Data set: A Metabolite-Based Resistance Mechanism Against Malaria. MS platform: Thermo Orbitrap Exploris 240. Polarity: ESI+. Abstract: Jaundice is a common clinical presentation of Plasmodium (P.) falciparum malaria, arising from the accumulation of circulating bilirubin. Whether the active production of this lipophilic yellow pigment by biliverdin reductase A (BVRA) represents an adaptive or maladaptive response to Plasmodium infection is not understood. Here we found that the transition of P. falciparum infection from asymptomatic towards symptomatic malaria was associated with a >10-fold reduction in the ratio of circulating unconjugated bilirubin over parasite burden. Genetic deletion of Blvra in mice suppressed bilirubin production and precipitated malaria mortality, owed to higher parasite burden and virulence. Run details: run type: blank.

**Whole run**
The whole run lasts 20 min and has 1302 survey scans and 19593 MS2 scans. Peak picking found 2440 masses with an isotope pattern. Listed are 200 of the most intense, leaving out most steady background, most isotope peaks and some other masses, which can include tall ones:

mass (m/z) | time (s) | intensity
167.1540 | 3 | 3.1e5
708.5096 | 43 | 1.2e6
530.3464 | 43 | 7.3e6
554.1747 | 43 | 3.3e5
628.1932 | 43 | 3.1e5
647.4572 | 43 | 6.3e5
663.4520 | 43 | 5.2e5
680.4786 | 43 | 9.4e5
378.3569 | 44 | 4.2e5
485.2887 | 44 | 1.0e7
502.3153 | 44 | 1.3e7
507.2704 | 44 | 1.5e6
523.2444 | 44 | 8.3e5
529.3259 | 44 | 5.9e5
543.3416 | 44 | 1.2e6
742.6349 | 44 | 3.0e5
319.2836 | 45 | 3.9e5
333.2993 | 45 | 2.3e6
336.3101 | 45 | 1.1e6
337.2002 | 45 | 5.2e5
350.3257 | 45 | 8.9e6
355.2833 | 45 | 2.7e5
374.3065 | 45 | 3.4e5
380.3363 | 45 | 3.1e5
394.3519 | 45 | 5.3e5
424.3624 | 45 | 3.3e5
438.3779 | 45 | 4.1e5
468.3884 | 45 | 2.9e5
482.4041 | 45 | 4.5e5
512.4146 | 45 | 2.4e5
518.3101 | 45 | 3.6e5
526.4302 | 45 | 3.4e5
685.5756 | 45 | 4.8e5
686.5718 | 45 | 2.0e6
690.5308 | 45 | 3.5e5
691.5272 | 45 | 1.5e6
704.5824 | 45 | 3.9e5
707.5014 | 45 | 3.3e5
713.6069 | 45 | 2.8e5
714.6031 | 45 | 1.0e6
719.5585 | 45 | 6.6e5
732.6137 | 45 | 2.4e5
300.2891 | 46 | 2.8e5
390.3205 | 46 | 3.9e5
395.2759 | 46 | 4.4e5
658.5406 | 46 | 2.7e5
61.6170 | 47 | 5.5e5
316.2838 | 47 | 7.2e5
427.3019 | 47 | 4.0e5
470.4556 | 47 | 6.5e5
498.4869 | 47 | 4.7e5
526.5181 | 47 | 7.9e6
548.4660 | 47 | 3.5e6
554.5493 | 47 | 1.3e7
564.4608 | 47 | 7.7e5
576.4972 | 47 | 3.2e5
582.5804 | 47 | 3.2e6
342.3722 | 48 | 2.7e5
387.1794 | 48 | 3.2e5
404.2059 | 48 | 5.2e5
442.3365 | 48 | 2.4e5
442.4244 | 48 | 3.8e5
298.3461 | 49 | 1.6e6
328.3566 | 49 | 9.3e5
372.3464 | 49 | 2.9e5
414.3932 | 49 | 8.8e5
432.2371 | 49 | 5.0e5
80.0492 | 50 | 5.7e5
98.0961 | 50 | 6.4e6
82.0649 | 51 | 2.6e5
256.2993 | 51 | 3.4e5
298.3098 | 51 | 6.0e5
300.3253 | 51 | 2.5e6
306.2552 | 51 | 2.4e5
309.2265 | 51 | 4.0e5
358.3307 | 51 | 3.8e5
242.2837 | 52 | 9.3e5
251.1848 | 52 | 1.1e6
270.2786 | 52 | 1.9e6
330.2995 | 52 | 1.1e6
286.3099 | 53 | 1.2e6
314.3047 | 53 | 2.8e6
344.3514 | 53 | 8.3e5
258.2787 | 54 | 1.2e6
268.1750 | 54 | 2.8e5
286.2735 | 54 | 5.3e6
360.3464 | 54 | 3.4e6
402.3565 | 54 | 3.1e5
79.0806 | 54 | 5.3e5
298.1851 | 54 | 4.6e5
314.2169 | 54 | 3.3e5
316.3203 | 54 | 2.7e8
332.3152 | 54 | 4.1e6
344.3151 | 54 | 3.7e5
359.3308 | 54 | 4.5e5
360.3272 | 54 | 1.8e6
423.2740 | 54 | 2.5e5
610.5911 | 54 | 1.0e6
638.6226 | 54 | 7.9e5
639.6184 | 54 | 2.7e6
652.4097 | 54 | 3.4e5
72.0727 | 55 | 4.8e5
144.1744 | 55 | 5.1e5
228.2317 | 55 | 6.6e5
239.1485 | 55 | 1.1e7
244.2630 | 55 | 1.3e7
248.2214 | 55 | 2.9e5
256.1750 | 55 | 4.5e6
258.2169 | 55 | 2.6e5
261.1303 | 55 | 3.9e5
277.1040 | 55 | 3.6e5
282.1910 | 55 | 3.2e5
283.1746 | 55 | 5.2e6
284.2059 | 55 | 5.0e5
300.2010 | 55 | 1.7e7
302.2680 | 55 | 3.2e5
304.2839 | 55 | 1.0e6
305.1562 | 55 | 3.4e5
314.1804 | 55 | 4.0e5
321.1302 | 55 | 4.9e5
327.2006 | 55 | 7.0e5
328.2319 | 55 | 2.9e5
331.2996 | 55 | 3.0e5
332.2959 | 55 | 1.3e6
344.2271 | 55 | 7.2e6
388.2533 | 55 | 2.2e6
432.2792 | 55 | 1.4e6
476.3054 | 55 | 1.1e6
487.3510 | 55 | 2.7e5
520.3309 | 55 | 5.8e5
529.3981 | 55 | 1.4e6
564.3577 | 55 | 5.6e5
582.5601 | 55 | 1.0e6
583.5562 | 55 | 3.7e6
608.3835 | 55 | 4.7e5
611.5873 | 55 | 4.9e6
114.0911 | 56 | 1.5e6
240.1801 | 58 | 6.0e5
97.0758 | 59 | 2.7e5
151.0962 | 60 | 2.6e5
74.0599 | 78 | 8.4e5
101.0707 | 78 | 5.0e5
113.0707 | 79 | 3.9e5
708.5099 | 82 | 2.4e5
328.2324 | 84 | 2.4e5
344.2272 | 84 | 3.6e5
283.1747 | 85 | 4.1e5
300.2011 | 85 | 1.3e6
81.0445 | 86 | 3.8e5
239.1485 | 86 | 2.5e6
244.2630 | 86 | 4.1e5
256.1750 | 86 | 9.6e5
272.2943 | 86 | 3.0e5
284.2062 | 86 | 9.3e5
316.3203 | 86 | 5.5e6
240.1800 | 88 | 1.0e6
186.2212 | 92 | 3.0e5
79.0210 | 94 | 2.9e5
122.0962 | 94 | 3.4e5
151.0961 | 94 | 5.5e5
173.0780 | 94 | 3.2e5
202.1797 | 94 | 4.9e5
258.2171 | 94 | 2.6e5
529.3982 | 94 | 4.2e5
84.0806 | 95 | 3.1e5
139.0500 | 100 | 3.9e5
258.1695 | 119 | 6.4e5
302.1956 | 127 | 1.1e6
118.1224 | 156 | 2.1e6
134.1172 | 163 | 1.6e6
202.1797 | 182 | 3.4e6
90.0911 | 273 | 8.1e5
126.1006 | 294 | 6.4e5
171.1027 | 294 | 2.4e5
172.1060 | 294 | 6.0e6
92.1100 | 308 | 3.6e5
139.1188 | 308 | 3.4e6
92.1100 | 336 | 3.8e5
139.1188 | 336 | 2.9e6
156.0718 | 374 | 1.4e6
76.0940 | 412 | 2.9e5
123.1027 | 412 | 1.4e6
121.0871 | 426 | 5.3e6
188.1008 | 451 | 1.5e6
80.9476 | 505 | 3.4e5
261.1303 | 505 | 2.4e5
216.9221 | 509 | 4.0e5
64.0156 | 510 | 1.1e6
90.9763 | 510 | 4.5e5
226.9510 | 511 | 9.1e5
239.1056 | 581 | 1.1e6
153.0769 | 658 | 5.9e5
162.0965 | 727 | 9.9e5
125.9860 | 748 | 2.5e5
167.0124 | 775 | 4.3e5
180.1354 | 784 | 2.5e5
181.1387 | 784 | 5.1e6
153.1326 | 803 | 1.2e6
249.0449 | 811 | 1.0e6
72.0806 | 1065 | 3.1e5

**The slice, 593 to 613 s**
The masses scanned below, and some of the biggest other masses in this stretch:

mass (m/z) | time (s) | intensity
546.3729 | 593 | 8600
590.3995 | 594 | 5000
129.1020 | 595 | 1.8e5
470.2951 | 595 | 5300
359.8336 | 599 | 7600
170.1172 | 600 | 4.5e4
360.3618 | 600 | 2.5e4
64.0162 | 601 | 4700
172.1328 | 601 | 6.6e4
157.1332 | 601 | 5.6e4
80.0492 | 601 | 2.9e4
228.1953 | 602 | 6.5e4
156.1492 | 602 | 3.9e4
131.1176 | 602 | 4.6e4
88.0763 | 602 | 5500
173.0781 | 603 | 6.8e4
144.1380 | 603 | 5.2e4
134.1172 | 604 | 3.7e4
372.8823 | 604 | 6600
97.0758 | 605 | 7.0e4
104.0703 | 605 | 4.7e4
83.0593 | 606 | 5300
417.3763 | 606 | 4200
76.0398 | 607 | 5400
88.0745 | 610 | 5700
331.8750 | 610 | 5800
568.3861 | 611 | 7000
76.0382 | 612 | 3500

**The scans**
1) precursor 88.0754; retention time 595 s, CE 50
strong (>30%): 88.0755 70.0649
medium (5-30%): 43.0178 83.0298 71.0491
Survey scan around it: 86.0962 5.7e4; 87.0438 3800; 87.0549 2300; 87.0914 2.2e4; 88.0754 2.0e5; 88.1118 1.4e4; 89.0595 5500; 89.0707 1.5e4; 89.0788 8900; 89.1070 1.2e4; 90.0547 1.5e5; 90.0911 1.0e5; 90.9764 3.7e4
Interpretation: C4H10NO+; most likely C4H9NO as [M+H]+. No structure assigned.
Peak formulas, by exact mass:
43.0178 C2H3O+ loss of C2H7N
70.0649 C4H8N+ loss of H2O
71.0491 C4H7O+ loss of NH3
88.0755 C4H10NO+ precursor
Candidates for C4H9NO [M+H]+, with the chance of each:
3-aminobutan-2-one, CC(=O)C(C)N, p=23%
4-iminobutan-2-ol, CC(O)CC=N, p=3%
something else, p=74%

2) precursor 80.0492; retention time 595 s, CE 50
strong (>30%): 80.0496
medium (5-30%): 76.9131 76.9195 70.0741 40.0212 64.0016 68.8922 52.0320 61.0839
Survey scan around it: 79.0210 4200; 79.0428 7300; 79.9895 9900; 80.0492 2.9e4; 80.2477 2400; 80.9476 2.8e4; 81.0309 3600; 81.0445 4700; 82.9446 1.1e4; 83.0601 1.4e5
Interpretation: Composition C5H6N+; not identified further. May be an in-source fragment. Some main peaks are unassigned, so the spectrum may be mixed.

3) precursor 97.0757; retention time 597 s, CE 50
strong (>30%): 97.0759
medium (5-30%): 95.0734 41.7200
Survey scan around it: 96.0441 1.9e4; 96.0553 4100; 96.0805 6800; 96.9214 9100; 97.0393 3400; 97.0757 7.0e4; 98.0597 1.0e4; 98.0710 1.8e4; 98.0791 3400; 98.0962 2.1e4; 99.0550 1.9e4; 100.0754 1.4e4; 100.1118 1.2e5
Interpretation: Composition C5H9N2+; not identified further. This scan alone may not settle the call.

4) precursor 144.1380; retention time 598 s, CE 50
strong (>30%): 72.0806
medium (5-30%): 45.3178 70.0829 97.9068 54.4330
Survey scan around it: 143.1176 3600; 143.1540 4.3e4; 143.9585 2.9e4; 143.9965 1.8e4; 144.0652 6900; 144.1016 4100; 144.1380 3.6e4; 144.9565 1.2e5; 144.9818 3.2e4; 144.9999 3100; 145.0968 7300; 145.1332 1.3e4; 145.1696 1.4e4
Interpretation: Composition C8H18NO+; not identified further. The spectrum may be mixed.
Peak formulas, by exact mass:
72.0806 C4H10N+ loss of C4H8O

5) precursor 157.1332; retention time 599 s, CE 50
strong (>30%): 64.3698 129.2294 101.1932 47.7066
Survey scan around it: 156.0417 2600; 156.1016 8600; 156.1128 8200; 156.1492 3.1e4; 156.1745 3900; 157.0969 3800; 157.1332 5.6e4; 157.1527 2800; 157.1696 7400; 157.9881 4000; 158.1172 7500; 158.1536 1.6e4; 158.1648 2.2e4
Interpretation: Composition C8H17N2O+; not identified further. This scan alone may not settle the call. Some main peaks are unassigned, so the spectrum may be mixed.

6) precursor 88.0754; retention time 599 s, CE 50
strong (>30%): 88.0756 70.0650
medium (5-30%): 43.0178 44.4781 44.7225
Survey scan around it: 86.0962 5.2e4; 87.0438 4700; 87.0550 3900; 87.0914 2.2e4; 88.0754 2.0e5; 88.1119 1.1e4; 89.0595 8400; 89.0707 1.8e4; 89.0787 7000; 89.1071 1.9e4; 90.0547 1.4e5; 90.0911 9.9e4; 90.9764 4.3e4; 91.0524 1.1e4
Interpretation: C4H10NO+; most likely C4H9NO as [M+H]+. No structure assigned.
Peak formulas, by exact mass:
43.0178 C2H3O+ loss of C2H7N
70.0650 C4H8N+ loss of H2O
88.0756 C4H10NO+ precursor
Candidates for C4H9NO [M+H]+, with the chance of each:
Dimethylacetamide, CC(=O)N(C)C, p=24%
3-aminobutan-2-one, CC(=O)C(C)N, p=7%
pyrrolidin-3-ol, OC1CCNC1, p=4%
2-(1-Aziridinyl)ethanol, OCCN1CC1, p=3%
something else, p=62%

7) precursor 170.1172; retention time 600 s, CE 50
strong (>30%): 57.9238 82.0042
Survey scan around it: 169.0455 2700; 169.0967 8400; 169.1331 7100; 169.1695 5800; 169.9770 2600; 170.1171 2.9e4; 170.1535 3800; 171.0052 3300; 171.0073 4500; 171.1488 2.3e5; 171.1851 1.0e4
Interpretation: Composition C9H16NO2+; not identified further. This scan alone may not settle the call. Some main peaks are unassigned, so the spectrum may be mixed.

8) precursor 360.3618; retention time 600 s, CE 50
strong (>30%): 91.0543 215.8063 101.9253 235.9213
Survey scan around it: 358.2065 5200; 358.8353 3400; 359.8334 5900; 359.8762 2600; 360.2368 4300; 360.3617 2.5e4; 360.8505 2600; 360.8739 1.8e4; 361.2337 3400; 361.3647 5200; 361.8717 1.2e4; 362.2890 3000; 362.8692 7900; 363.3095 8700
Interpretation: Best ion formula, uncertain: C25H46N+. Some main peaks are unassigned, so the spectrum may be mixed.

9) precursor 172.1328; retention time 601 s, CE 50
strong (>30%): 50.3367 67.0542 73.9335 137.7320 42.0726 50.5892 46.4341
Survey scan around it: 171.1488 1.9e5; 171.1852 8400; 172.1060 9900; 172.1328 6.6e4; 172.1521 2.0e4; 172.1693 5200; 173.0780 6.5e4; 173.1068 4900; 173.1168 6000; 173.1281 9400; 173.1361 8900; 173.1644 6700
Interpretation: Composition C9H18NO2+; not identified further. This scan alone may not settle the call. Some main peaks are unassigned, so the spectrum may be mixed.

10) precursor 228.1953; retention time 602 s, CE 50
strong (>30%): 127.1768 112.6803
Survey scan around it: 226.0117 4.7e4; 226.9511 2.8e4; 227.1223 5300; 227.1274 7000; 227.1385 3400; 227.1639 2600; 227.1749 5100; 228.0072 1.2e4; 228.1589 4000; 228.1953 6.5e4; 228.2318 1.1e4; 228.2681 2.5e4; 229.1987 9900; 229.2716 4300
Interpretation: Composition C13H26NO2+; not identified further. This scan alone may not settle the call. Some main peaks are unassigned, so the spectrum may be mixed.

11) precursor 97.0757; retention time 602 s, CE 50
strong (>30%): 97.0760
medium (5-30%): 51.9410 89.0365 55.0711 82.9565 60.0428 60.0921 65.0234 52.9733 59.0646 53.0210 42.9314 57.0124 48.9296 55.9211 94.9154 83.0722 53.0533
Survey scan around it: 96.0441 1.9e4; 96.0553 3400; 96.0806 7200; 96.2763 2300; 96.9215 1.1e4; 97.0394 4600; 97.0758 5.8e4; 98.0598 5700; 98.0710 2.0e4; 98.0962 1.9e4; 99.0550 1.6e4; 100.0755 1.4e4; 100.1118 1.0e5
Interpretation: Composition C5H9N2+; not identified further. This scan alone may not settle the call.

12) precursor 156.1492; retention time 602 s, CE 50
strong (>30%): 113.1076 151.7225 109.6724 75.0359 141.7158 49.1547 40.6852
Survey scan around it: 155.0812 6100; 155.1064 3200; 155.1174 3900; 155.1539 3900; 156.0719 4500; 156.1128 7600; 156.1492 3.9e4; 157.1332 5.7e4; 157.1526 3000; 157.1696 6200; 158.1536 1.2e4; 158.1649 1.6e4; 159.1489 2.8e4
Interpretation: Composition C8H18N3+; not identified further. This scan alone may not settle the call. Some main peaks are unassigned, so the spectrum may be mixed.

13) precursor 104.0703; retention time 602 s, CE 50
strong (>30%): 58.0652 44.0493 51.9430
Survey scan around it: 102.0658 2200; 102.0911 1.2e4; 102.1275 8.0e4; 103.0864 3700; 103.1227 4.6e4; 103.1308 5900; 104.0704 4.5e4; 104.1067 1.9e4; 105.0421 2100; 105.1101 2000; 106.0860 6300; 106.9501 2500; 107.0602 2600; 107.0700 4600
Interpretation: C4H10NO2+; most likely C4H9NO2 as [M+H]+. No structure assigned. Class: Carboxylic acids and derivatives.
Peak formulas, by exact mass:
44.0493 C2H6N+ loss of C2H4O2
58.0652 C3H8N+ loss of CH2O2
Candidates for C4H9NO2 [M+H]+, with the chance of each:
Dimethylglycine, CN(C)CC(=O)O, p=10%
2-aminobutyric acid, CCC(N)C(=O)O, p=9%
something else, p=81%

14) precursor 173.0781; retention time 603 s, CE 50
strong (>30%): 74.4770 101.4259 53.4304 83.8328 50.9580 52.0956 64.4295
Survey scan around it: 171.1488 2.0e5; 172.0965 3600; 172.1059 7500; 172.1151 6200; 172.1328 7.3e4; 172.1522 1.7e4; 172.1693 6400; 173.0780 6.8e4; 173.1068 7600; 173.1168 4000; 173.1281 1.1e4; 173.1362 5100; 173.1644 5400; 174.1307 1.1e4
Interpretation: Composition C6H14NaO4+; not identified further. Another ion of the same compound would help confirm this. Some main peaks are unassigned, so the spectrum may be mixed.

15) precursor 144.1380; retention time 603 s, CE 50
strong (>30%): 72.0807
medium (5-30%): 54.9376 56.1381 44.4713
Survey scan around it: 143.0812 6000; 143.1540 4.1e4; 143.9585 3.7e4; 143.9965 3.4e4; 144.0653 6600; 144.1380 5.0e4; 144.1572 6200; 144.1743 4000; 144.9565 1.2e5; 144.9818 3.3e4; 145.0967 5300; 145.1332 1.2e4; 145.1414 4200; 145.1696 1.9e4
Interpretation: Composition C8H18NO+; not identified further. This scan alone may not settle the call. The spectrum may be mixed.
Peak formulas, by exact mass:
72.0807 C4H10N+ loss of C4H8O

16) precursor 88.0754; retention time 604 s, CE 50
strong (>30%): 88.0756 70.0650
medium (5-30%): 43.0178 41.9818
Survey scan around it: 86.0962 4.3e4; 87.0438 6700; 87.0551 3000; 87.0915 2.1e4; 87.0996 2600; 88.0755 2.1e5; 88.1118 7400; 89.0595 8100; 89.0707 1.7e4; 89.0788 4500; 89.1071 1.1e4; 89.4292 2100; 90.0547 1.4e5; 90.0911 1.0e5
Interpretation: C4H10NO+; most likely C4H9NO as [M+H]+. No structure assigned.
Peak formulas, by exact mass:
43.0178 C2H3O+ loss of C2H7N
70.0650 C4H8N+ loss of H2O
88.0756 C4H10NO+ precursor
Candidates for C4H9NO [M+H]+, with the chance of each:
2-(1-Aziridinyl)ethanol, OCCN1CC1, p=18%
something else, p=82%

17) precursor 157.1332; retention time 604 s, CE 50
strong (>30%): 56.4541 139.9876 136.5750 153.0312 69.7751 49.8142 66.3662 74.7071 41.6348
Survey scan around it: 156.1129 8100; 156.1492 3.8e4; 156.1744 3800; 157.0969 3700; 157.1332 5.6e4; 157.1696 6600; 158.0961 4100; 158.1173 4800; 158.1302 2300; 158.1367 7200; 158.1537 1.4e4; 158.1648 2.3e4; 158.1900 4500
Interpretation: Composition C8H17N2O+; not identified further. This scan alone may not settle the call. Some main peaks are unassigned, so the spectrum may be mixed.

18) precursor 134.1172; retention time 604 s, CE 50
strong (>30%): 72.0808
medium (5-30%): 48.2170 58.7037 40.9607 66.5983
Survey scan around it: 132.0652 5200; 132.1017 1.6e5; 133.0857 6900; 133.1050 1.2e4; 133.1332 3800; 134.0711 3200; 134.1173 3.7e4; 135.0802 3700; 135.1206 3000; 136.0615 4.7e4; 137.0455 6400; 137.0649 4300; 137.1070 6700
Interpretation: Composition C6H16NO2+; not identified further. This scan alone may not settle the call.
Peak formulas, by exact mass:
72.0808 C4H10N+ loss of C2H6O2

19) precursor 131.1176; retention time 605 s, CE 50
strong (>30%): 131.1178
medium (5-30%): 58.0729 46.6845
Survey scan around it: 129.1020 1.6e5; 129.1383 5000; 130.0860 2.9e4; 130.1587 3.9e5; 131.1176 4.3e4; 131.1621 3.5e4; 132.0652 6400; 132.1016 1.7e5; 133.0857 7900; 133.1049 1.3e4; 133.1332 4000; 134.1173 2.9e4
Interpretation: Composition C6H15N2O+; not identified further. This scan alone may not settle the call.

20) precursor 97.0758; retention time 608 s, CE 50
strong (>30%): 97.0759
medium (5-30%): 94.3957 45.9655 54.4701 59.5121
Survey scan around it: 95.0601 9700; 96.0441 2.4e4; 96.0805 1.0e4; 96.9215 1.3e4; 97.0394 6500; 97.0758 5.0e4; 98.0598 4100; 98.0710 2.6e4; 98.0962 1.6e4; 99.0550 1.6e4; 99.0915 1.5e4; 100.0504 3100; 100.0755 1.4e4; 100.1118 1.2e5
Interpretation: Composition C5H9N2+; not identified further. This scan alone may not settle the call.

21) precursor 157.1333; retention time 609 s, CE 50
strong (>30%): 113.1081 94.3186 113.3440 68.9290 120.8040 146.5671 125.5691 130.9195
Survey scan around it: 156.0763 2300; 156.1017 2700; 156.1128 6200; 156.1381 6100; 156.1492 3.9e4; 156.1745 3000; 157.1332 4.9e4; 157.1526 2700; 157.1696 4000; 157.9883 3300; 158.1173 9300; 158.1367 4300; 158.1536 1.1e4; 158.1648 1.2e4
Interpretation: Composition C8H17N2O+; not identified further. This scan alone may not settle the call. Some main peaks are unassigned, so the spectrum may be mixed.

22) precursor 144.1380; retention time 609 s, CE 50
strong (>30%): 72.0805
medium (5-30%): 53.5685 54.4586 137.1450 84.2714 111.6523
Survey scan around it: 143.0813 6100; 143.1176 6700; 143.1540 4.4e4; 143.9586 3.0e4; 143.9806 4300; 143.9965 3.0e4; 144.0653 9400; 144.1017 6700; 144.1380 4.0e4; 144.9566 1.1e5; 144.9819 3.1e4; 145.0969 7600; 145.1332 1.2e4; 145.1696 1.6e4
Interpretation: C8H18NO+; most likely C8H17NO as [M+H]+. No structure assigned. This scan alone may not settle the call. The spectrum may be mixed.
Peak formulas, by exact mass:
72.0805 C4H10N+ loss of C4H8O

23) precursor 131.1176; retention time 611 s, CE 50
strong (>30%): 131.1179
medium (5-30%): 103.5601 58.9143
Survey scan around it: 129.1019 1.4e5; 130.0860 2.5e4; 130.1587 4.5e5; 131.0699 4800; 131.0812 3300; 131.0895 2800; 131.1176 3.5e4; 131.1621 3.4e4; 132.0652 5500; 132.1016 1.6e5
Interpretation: Composition C6H15N2O+; not identified further. This scan alone may not settle the call. The spectrum may be mixed.

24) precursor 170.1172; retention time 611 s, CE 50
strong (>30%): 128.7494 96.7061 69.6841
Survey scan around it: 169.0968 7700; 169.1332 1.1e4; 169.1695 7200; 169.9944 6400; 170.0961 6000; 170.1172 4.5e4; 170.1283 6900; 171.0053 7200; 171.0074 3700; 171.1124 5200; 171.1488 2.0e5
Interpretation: Best ion formula, uncertain: C9H16NO2+. This scan alone may not settle the call. Some main peaks are unassigned, so the spectrum may be mixed.

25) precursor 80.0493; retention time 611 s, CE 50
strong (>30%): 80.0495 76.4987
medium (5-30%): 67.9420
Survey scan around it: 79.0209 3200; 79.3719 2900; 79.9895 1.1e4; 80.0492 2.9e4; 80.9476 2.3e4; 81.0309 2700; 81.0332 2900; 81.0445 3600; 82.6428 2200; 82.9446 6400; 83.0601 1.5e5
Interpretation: Best ion formula, uncertain: C5H6N+. May be an in-source fragment.

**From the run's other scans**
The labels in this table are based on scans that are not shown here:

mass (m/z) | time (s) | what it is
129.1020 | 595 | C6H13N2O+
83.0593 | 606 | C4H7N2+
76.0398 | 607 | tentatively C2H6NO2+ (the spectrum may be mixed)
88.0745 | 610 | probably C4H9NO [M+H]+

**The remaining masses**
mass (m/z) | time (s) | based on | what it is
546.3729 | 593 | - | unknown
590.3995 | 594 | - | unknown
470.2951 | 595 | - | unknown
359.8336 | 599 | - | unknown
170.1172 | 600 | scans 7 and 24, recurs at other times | probably C9H16NO2+ (the spectrum may be mixed) (perhaps background, or a peak's tail)
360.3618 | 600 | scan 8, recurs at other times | tentatively C25H46N+ (the spectrum may be mixed) (perhaps background, or a peak's tail)
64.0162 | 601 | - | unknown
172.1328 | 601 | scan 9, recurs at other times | probably C9H18NO2+ (the spectrum may be mixed) (perhaps background, or a peak's tail)
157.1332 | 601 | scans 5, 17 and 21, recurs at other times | probably C8H17N2O+ (the spectrum may be mixed) (perhaps background, or a peak's tail)
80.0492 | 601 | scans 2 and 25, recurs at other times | probably C5H6N+ (the spectrum may be mixed) (perhaps background, or a peak's tail)
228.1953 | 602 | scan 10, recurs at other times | probably C13H26NO2+ (the spectrum may be mixed) (perhaps background, or a peak's tail)
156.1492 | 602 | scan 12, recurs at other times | probably C8H18N3+ (the spectrum may be mixed) (perhaps background, or a peak's tail)
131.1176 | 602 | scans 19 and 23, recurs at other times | probably C6H15N2O+ (perhaps background, or a peak's tail)
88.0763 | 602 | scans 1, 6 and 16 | probably C4H9NO [M+H]+
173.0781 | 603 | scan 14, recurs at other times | probably C6H14NaO4+ (the spectrum may be mixed) (perhaps background, or a peak's tail)
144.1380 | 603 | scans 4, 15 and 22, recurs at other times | probably C8H17NO [M+H]+ (the spectrum may be mixed) (perhaps background, or a peak's tail)
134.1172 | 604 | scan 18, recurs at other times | probably C6H16NO2+ (perhaps background, or a peak's tail)
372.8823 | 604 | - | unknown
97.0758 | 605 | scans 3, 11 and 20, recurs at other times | probably C5H9N2+ (perhaps background, or a peak's tail)
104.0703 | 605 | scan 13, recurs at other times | probably C4H9NO2 [M+H]+ (perhaps background, or a peak's tail)
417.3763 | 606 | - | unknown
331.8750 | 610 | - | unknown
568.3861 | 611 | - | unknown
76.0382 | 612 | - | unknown